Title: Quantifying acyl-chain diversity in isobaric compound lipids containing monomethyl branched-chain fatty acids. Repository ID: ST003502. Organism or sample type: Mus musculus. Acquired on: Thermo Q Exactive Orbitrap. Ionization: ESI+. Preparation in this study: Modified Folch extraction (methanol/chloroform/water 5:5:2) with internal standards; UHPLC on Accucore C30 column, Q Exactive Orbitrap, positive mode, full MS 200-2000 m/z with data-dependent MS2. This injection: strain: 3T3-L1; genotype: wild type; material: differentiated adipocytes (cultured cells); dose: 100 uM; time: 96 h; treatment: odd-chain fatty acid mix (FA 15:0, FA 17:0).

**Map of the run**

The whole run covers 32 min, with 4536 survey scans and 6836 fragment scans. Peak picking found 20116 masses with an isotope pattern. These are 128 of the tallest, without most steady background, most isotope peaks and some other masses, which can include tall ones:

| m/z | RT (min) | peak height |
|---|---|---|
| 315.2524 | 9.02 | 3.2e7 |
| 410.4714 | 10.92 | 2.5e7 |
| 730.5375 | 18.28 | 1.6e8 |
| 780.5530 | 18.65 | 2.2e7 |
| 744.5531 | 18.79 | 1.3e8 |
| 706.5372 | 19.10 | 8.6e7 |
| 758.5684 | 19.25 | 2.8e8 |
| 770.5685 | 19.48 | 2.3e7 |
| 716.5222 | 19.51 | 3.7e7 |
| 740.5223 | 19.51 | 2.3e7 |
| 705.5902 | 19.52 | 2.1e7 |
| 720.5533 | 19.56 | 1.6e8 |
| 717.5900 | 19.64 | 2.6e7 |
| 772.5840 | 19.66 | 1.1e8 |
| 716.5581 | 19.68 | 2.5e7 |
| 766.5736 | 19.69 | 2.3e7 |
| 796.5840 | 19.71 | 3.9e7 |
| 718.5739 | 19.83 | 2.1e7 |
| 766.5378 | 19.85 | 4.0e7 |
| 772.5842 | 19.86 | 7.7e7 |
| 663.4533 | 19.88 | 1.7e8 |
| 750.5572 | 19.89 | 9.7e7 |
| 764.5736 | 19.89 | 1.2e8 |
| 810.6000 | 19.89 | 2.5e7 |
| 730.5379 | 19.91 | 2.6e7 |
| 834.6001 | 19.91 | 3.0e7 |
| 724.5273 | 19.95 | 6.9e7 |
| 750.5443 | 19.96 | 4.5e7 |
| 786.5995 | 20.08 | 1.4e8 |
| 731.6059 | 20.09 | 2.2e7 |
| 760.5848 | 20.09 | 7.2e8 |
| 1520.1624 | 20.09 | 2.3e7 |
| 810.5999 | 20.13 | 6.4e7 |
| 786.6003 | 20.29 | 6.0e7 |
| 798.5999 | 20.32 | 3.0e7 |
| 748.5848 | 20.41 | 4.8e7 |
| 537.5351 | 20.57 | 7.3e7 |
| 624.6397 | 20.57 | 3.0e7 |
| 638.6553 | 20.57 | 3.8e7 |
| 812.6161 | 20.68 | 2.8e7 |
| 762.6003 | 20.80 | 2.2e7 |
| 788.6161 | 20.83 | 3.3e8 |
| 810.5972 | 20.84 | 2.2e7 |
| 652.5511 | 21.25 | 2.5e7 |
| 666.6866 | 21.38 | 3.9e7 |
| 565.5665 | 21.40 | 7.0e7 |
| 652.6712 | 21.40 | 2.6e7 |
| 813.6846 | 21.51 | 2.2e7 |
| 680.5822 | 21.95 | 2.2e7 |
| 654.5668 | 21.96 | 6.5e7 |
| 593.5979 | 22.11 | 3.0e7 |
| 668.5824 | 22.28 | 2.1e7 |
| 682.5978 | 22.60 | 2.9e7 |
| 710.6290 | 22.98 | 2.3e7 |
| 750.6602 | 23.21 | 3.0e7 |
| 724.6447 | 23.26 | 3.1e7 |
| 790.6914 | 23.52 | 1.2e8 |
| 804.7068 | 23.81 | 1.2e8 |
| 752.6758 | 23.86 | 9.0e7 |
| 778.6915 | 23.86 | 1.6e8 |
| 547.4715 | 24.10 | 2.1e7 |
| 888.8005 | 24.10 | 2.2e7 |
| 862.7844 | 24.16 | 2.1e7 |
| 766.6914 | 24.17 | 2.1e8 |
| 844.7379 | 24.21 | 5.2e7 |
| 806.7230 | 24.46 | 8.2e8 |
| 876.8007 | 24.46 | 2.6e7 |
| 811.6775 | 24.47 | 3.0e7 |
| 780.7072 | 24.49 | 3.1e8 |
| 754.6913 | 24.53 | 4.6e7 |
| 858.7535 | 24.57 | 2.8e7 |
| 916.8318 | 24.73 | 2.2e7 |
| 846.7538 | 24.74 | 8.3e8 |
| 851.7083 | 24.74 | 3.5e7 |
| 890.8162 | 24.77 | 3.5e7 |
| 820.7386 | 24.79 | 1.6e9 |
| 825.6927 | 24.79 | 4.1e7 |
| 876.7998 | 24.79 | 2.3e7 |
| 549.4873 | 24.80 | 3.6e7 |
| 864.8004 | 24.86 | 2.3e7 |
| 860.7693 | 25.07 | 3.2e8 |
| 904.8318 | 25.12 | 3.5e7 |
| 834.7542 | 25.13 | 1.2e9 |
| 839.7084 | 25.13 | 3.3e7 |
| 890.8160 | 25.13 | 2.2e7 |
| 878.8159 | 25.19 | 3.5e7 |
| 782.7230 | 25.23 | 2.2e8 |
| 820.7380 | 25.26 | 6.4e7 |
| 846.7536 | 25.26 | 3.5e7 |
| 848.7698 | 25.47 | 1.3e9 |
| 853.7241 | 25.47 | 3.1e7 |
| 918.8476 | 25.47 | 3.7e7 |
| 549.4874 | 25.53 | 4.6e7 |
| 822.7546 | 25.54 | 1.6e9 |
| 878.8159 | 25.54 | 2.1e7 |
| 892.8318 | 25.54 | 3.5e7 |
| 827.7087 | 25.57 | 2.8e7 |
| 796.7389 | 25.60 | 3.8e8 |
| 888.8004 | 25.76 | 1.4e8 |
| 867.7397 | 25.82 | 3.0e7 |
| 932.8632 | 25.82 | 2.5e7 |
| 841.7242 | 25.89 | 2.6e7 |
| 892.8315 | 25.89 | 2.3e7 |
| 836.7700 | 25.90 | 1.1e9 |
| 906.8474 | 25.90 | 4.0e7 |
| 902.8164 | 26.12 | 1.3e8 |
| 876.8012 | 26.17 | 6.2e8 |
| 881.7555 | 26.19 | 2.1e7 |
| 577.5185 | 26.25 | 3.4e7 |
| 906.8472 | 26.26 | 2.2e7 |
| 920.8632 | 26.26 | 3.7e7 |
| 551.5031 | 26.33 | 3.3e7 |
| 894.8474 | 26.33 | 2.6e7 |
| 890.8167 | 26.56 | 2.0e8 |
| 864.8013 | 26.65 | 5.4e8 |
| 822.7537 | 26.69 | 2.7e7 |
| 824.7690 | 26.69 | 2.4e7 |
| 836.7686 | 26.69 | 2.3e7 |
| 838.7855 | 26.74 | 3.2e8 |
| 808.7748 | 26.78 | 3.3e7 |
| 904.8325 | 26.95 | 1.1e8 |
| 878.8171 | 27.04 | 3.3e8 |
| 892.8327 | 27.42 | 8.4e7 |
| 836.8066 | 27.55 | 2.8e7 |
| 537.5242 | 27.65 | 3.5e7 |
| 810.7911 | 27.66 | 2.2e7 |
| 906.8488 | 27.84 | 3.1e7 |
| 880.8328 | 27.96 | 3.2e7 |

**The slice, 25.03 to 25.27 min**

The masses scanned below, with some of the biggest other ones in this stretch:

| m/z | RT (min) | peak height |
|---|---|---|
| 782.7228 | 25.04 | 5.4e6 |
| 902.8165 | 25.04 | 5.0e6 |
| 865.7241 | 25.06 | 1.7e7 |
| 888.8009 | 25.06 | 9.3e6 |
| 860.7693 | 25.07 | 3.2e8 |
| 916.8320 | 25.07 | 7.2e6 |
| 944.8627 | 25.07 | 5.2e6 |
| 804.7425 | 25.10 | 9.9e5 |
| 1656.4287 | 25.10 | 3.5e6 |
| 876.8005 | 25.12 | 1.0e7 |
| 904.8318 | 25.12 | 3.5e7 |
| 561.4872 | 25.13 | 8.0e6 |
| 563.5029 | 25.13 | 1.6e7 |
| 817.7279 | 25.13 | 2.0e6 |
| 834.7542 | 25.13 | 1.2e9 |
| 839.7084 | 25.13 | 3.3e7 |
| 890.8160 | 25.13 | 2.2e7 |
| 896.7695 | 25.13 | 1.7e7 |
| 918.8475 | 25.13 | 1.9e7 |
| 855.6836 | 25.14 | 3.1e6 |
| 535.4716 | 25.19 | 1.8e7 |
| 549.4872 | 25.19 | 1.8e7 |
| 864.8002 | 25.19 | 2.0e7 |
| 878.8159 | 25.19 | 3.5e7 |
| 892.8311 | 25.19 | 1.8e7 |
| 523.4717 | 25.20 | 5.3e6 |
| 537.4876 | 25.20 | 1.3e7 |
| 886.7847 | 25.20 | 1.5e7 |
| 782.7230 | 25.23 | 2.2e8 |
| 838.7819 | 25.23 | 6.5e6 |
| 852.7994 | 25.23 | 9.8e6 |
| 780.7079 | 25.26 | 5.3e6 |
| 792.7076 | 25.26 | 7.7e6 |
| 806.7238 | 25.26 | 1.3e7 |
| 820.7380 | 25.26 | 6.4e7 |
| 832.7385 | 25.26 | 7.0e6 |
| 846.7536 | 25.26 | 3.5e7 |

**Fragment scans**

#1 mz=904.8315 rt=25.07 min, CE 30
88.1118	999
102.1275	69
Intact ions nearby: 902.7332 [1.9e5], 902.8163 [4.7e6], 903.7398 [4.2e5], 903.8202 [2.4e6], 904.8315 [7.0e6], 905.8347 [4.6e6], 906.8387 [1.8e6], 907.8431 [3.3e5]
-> Ion formula probably C57H110NO6+. Class: Glycerolipids.

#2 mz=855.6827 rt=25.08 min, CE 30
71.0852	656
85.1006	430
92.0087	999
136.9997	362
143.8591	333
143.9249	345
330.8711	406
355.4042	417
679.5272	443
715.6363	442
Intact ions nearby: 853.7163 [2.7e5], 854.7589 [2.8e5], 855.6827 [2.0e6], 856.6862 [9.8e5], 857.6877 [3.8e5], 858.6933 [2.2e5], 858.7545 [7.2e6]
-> Composition C52H96KO6+; not identified further. Another ion of the same compound would help confirm this. Much of the strong signal is not assigned to this ion.

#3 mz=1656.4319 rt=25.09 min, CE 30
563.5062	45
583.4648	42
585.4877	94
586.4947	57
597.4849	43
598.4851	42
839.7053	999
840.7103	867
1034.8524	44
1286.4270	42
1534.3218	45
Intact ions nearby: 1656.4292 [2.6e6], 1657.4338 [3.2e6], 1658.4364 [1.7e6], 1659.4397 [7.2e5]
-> Comes out with scan 2, and together they fit one molecule, C52H96O6, as [M+K]+ there and [2M+Na]+ here. That would make the ion C104H192NaO12+.

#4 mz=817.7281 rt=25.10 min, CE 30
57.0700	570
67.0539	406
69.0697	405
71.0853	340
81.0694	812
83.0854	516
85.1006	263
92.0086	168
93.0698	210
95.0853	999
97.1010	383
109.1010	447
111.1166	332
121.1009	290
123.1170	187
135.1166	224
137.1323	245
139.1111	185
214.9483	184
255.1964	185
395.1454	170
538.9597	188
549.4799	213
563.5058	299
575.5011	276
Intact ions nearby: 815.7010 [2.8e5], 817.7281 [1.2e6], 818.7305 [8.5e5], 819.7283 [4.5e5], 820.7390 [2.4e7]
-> Comes out with scan 2, and the two masses fit one molecule, C52H96O6, as [M+K]+ there and [M+H]+ here. So this ion is probably C52H97O6+.
Peaks: m/z 575.5011 C37H67O4+; m/z 139.1111 C9H15O+; m/z 137.1323 C10H17+; m/z 135.1166 C10H15+; m/z 123.1170 C9H15+; m/z 121.1009 C9H13+; m/z 111.1166 C8H15+; m/z 109.1010 C8H13+; m/z 97.1010 C7H13+; m/z 95.0853 C7H11+; m/z 93.0698 C7H9+; m/z 85.1006 C6H13+; m/z 83.0854 C6H11+; m/z 81.0694 C6H9+; m/z 71.0853 C5H11+; m/z 69.0697 C5H9+; m/z 67.0539 C5H7+; m/z 57.0700 C4H9+

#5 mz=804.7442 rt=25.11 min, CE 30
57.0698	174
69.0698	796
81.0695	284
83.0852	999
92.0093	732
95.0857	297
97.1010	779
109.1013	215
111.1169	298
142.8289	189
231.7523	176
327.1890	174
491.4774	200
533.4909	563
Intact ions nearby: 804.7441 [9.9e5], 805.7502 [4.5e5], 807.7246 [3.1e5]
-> Ion formula probably C51H98NO5+.
Peaks: m/z 533.4909 C35H65O3+; m/z 111.1169 C8H15+; m/z 109.1013 C8H13+; m/z 97.1010 C7H13+; m/z 95.0857 C7H11+; m/z 83.0852 C6H11+; m/z 81.0695 C6H9+; m/z 69.0698 C5H9+; m/z 57.0698 C4H9+

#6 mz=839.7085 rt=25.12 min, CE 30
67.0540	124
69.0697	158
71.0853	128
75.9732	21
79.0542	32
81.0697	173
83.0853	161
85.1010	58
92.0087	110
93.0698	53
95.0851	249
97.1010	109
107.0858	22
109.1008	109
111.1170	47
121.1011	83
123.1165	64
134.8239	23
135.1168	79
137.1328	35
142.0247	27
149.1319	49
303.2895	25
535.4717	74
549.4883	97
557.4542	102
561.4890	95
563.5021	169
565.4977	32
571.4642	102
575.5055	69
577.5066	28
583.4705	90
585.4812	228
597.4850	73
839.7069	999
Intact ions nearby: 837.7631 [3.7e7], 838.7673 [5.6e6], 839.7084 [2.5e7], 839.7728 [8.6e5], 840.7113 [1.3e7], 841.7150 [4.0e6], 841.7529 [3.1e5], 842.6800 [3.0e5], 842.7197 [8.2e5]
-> Elutes with scan 2, and the two masses fit one molecule, C52H96O6, as [M+K]+ there and [M+Na]+ here. So this ion is probably C52H96NaO6+.
Peaks: m/z 839.7069 C52H96NaO6+ (precursor); m/z 597.4850 C37H66NaO4+; m/z 563.5021 C36H67O4+; m/z 549.4883 C35H65O4+; m/z 535.4717 C34H63O4+; m/z 303.2895 C18H39O3+; m/z 149.1319 C11H17+; m/z 137.1328 C10H17+; m/z 135.1168 C10H15+; m/z 123.1165 C9H15+; m/z 121.1011 C9H13+; m/z 111.1170 C8H15+; m/z 109.1008 C8H13+; m/z 107.0858 C8H11+; m/z 97.1010 C7H13+; m/z 95.0851 C7H11+; m/z 93.0698 C7H9+; m/z 85.1010 C6H13+; m/z 83.0853 C6H11+; m/z 81.0697 C6H9+; m/z 79.0542 C6H7+; m/z 71.0853 C5H11+; m/z 69.0697 C5H9+; m/z 67.0540 C5H7+

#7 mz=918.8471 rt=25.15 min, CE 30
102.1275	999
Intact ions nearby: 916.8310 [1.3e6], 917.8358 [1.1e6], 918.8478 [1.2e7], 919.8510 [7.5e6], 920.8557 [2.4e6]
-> Ion formula probably C58H112NO6+. Class: Glycerolipids.

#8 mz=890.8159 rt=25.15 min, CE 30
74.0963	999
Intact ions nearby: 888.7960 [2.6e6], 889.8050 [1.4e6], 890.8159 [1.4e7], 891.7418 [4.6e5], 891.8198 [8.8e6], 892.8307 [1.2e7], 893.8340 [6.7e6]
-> Ion formula probably C56H108NO6+.

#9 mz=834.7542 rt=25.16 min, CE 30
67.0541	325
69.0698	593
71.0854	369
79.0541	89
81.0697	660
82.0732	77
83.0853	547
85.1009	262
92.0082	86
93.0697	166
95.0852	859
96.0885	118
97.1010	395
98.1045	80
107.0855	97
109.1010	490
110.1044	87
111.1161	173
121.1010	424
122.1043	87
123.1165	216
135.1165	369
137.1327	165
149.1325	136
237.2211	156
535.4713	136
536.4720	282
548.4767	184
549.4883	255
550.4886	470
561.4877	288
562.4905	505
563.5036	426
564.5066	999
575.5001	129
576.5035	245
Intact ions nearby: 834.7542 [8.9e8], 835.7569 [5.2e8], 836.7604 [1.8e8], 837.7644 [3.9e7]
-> Elutes with scan 2, and together they fit one molecule, C52H96O6, as [M+K]+ there and [M+NH4]+ here. Level 3: TG 49:2 | C52H96O6 | [M+NH4]+.
Peaks: m/z 575.5001 C37H67O4+; m/z 563.5036 C36H67O4+; m/z 561.4877 C36H65O4+; m/z 549.4883 C35H65O4+; m/z 548.4767 C35H64O4+•; m/z 535.4713 C34H63O4+; m/z 237.2211 C16H29O+; m/z 149.1325 C11H17+; m/z 137.1327 C10H17+; m/z 135.1165 C10H15+; m/z 123.1165 C9H15+; m/z 121.1010 C9H13+; m/z 111.1161 C8H15+; m/z 109.1010 C8H13+; m/z 107.0855 C8H11+; m/z 97.1010 C7H13+; m/z 95.0852 C7H11+; m/z 93.0697 C7H9+; m/z 85.1009 C6H13+; m/z 83.0853 C6H11+; m/z 81.0697 C6H9+; m/z 79.0541 C6H7+; m/z 71.0854 C5H11+; m/z 69.0698 C5H9+; m/z 67.0541 C5H7+

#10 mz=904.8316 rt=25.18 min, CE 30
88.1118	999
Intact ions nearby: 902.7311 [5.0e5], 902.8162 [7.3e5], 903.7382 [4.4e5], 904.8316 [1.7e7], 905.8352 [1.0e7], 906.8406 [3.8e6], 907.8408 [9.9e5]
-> Ion formula probably C57H110NO6+. A better scan would help confirm this.

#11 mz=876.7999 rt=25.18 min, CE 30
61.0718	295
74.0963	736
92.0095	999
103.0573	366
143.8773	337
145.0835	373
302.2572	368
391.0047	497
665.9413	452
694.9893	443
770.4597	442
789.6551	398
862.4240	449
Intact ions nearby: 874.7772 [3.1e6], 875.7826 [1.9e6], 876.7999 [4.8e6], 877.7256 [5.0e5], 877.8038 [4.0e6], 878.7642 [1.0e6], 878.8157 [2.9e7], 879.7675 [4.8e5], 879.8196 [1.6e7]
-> Ion formula probably C55H106NO6+. Much of the strong signal is not assigned to this ion.

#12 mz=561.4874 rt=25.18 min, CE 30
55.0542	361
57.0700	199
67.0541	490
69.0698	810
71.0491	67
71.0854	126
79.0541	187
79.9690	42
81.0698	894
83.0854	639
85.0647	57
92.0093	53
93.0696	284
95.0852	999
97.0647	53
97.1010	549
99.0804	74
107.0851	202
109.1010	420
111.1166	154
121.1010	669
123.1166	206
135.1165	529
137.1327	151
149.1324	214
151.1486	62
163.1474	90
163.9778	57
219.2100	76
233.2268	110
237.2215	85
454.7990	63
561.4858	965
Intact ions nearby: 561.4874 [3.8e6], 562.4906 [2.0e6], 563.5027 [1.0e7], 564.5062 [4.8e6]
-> Elutes with scan 9, which has this ion among its fragments, so it may be a piece formed before the scan. Going by this scan only: Composition C36H65O4+; not identified further.
Peaks: m/z 561.4858 C36H65O4+ (precursor); m/z 237.2215 C16H29O+; m/z 233.2268 C17H29+; m/z 219.2100 C16H27+; m/z 163.1474 C12H19+; m/z 151.1486 C11H19+; m/z 149.1324 C11H17+; m/z 137.1327 C10H17+; m/z 135.1165 C10H15+; m/z 123.1166 C9H15+; m/z 121.1010 C9H13+; m/z 111.1166 C8H15+; m/z 109.1010 C8H13+; m/z 107.0851 C8H11+; m/z 99.0804 C6H11O+; m/z 97.1010 C7H13+; m/z 97.0647 C6H9O+; m/z 95.0852 C7H11+; m/z 93.0696 C7H9+; m/z 85.0647 C5H9O+; m/z 83.0854 C6H11+; m/z 81.0698 C6H9+; m/z 79.0541 C6H7+; m/z 71.0854 C5H11+; m/z 71.0491 C4H7O+; m/z 69.0698 C5H9+; m/z 67.0541 C5H7+; m/z 57.0700 C4H9+; m/z 55.0542 C4H7+

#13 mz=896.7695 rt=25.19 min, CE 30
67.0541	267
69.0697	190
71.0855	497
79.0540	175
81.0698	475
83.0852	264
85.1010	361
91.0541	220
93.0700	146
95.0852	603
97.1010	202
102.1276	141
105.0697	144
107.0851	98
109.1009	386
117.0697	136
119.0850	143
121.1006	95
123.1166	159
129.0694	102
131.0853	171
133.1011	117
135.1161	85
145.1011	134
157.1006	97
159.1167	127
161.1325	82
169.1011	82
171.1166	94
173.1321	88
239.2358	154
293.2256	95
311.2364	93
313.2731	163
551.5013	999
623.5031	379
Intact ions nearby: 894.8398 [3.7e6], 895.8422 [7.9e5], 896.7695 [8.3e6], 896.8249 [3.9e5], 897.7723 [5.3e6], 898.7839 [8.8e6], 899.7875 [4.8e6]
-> Composition C57H102NO6+; not identified further. Class: Glycerolipids.
Peaks: m/z 623.5031 C41H67O4+; m/z 551.5013 C35H67O4+; m/z 313.2731 C19H37O3+; m/z 311.2364 C22H31O+; m/z 293.2256 C22H29+; m/z 239.2358 C16H31O+; m/z 173.1321 C13H17+; m/z 171.1166 C13H15+; m/z 169.1011 C13H13+; m/z 161.1325 C12H17+; m/z 159.1167 C12H15+; m/z 157.1006 C12H13+; m/z 145.1011 C11H13+; m/z 135.1161 C10H15+; m/z 133.1011 C10H13+; m/z 131.0853 C10H11+; m/z 129.0694 C10H9+; m/z 123.1166 C9H15+; m/z 121.1006 C9H13+; m/z 119.0850 C9H11+; m/z 117.0697 C9H9+; m/z 109.1009 C8H13+; m/z 107.0851 C8H11+; m/z 105.0697 C8H9+; m/z 97.1010 C7H13+; m/z 95.0852 C7H11+; m/z 93.0700 C7H9+; m/z 91.0541 C7H7+; m/z 85.1010 C6H13+; m/z 83.0852 C6H11+; m/z 81.0698 C6H9+; m/z 79.0540 C6H7+; m/z 71.0855 C5H11+; m/z 69.0697 C5H9+; m/z 67.0541 C5H7+

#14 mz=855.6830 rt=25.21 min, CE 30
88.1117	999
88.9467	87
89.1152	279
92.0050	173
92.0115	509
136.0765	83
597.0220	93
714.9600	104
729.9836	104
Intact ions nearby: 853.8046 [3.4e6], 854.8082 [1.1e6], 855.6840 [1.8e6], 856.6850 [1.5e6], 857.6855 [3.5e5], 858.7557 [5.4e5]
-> Comes out with scan 9, and the two masses fit one molecule, C52H96O6, as [M+NH4]+ there and [M+K]+ here. That would make the ion C52H96KO6+.

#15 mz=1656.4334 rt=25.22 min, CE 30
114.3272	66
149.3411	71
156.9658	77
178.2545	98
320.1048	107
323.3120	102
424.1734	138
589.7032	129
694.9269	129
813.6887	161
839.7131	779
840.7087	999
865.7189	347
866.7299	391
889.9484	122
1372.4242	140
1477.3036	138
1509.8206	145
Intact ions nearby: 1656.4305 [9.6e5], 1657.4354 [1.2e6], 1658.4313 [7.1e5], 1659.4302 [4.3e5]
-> Comes out with scan 9, and the two masses fit one molecule, C52H96O6, as [M+NH4]+ there and [2M+Na]+ here. That would make the ion C104H192NaO12+.

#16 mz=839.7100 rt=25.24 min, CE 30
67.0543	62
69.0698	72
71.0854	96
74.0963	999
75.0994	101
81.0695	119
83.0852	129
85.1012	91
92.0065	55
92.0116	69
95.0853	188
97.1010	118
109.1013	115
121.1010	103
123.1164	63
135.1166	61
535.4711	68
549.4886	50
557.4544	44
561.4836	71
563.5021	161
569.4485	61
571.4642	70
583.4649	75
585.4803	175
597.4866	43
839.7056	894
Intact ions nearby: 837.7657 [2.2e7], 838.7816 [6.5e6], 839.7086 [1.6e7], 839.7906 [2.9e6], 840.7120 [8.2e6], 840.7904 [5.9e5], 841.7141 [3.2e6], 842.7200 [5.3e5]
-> Comes out with scan 9, and together they fit one molecule, C52H96O6, as [M+NH4]+ there and [M+Na]+ here. That would make the ion C52H96NaO6+.

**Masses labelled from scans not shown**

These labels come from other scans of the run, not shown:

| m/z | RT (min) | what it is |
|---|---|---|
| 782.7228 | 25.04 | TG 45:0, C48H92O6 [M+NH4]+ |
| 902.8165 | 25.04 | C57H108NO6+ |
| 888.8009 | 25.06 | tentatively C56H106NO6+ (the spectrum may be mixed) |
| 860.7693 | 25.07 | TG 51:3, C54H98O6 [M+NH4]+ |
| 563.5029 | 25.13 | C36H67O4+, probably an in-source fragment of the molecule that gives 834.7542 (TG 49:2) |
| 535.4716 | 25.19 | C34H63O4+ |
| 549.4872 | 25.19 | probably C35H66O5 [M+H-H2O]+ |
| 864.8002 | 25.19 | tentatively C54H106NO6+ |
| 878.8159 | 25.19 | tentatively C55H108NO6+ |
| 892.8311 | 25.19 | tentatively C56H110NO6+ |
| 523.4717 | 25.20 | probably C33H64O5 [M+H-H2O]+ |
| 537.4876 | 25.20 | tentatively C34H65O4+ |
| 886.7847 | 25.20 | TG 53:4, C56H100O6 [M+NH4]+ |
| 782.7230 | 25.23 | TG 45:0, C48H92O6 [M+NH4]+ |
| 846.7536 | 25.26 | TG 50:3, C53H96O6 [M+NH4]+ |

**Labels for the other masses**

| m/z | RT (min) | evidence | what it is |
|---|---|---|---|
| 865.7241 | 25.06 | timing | probably [M+Na]+ of the molecule that gives 860.7693 (TG 51:3) |
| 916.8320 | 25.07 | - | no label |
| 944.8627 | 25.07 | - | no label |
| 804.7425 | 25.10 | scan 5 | tentatively C51H98NO5+ |
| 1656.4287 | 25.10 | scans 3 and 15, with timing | probably [2M+Na]+ of the molecule that gives 834.7542 (TG 49:2) |
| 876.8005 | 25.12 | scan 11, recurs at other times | tentatively C55H106NO6+ (the spectrum may be mixed) (perhaps background, or a peak's tail) |
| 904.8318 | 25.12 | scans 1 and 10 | tentatively C57H110NO6+ |
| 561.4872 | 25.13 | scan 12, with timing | C36H65O4+, probably an in-source fragment of the molecule that gives 834.7542 (TG 49:2) |
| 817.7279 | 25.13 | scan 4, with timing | probably [M+H]+ of the molecule that gives 834.7542 (TG 49:2) |
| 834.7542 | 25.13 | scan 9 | TG 49:2, C52H96O6 [M+NH4]+ |
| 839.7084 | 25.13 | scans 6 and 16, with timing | probably [M+Na]+ of the molecule that gives 834.7542 (TG 49:2) |
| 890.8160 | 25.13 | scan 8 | tentatively C56H108NO6+ |
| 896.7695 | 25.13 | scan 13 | C57H102NO6+ |
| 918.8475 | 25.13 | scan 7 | tentatively C58H112NO6+ |
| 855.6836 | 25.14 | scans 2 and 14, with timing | probably [M+K]+ of the molecule that gives 834.7542 (TG 49:2) |
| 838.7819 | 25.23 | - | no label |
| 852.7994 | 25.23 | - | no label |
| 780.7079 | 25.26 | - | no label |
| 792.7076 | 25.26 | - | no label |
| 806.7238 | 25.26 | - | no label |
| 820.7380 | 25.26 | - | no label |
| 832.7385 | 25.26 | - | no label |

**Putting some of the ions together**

- At 25.07 min, 2 masses probably come from one molecule, TG 51:3 (C54H98O6): 860.7693 [M+NH4]+ and 865.7241 [M+Na]+.
- At 25.13 min, 7 masses probably come from one molecule, TG 49:2 (C52H96O6): 834.7542 [M+NH4]+, 817.7279 [M+H]+, 839.7084 [M+Na]+, 855.6836 [M+K]+, 1656.4287 [2M+Na]+, 561.4872 fragment and 563.5029 fragment.